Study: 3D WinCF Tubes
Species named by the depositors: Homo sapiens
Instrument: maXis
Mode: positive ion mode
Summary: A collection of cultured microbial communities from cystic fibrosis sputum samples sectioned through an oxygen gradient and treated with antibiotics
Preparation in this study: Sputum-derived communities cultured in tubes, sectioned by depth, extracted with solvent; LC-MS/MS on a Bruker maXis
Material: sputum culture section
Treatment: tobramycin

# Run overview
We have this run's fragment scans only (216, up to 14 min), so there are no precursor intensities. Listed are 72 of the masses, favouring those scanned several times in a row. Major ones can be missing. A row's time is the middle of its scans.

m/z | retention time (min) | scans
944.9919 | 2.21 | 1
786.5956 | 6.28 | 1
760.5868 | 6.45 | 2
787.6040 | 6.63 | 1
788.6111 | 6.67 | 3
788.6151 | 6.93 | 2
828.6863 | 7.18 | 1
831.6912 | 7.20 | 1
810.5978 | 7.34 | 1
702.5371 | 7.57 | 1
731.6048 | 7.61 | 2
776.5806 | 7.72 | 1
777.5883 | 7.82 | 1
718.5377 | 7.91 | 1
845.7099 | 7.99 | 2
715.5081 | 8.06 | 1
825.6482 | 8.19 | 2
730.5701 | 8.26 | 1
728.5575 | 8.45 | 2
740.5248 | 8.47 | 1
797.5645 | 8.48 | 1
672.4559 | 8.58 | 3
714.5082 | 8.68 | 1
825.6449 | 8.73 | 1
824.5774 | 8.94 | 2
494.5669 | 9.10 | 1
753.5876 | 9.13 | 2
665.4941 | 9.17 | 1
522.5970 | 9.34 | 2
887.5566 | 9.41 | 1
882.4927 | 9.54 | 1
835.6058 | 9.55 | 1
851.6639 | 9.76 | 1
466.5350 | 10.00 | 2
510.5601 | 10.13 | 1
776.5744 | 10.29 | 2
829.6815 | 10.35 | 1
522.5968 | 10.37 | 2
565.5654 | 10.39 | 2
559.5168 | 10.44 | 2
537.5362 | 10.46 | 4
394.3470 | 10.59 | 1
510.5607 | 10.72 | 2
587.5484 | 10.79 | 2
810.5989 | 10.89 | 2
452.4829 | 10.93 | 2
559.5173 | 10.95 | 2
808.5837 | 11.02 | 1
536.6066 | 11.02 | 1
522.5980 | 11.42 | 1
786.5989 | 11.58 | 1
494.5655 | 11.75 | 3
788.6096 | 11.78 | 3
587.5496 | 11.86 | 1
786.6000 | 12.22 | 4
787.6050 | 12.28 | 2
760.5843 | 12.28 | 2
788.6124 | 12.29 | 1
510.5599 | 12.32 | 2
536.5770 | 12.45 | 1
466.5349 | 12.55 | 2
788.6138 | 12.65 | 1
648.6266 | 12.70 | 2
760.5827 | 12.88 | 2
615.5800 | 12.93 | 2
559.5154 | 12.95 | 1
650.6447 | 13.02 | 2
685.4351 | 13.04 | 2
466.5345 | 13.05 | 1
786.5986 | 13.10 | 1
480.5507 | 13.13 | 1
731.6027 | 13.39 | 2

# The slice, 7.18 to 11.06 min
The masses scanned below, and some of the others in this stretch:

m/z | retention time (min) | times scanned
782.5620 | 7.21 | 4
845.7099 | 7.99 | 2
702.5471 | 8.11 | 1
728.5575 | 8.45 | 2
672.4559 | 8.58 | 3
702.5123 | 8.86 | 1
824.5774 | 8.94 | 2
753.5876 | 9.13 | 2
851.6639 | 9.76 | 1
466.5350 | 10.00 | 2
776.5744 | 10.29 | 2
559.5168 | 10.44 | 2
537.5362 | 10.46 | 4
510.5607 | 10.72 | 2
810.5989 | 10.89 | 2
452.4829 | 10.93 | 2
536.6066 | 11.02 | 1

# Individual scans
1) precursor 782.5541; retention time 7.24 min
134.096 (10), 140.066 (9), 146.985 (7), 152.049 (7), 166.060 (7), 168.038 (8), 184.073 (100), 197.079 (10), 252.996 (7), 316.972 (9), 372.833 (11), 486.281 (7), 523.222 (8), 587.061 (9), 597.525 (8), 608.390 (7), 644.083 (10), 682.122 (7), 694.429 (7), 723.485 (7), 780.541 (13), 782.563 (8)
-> Tentative composition C43H78N2O8P+.

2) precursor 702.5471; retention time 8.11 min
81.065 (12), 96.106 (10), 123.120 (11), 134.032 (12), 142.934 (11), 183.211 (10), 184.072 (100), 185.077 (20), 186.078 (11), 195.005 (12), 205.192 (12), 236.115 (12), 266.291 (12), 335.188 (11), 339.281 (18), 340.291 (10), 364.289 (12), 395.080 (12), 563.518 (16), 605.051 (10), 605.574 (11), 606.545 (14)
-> Tentative composition C39H77NO7P+.
Assigned peaks:
  183.211: C13H27+
  195.005: C5H8O6P+
  606.545: C38H72NO4+ loss of CH5O3P

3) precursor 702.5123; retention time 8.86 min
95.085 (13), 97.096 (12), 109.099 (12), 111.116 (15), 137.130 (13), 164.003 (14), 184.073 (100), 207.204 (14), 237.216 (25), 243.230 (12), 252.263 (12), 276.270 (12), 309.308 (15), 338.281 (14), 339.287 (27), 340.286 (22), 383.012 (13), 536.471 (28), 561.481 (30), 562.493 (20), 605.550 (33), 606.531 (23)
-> Tentative composition C38H73NO8P+. A better scan would help confirm this. (p = 0.56).
Assigned peaks:
  95.085: C7H11+
  111.116: C8H15+
  243.230: C15H31O2+
  276.270: C19H34N+
  339.287: C21H39O3+
  340.286: C20H38NO3+
  562.493: C32H69NO4P+

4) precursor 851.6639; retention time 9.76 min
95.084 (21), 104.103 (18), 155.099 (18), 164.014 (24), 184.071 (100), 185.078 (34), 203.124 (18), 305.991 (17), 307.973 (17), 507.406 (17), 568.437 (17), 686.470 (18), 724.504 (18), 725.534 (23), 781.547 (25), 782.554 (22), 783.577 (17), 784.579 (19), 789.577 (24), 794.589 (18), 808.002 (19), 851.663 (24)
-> Tentative composition C49H92N2O7P+.

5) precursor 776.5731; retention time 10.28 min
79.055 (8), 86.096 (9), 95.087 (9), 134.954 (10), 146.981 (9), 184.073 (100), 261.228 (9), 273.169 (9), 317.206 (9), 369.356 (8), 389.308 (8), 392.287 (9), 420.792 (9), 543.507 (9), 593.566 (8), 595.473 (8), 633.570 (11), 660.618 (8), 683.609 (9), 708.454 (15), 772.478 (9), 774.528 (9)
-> Low-mass fragments fit 86.096 C5H12N+, 79.055 C6H7+.

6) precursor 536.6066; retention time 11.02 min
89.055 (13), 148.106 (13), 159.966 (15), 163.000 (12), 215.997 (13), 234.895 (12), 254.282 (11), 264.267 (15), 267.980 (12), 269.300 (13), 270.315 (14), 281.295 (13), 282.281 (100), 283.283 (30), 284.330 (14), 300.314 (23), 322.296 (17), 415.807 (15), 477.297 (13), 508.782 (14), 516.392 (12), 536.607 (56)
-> Low-mass fragments fit 148.106 C5H14N3O2+.

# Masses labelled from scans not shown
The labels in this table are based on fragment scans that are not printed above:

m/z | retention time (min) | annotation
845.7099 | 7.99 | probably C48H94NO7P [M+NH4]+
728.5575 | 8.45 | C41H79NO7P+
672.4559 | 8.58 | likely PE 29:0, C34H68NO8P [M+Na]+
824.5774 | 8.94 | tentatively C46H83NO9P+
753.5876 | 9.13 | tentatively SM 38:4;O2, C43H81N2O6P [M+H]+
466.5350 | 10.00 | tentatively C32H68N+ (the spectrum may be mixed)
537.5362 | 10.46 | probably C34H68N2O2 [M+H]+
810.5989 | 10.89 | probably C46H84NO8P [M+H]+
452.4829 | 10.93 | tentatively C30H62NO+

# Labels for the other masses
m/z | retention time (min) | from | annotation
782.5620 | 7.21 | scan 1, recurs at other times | perhaps an isotope peak of C43H78N2O8P+ (perhaps background, or a peak's tail)
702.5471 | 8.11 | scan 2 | tentatively C39H77NO7P+
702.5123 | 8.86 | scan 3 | tentatively C38H73NO8P+
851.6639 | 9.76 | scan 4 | tentatively C49H92N2O7P+
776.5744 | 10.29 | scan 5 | unlabelled
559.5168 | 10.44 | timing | probably [M+Na]+ of the molecule that gives 537.5362 (C34H68N2O2)
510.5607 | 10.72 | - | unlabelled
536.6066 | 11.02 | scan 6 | unlabelled

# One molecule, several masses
- At 10.46 min, 2 masses probably come from one molecule, C34H68N2O2: 537.5362 [M+H]+ and 559.5168 [M+Na]+.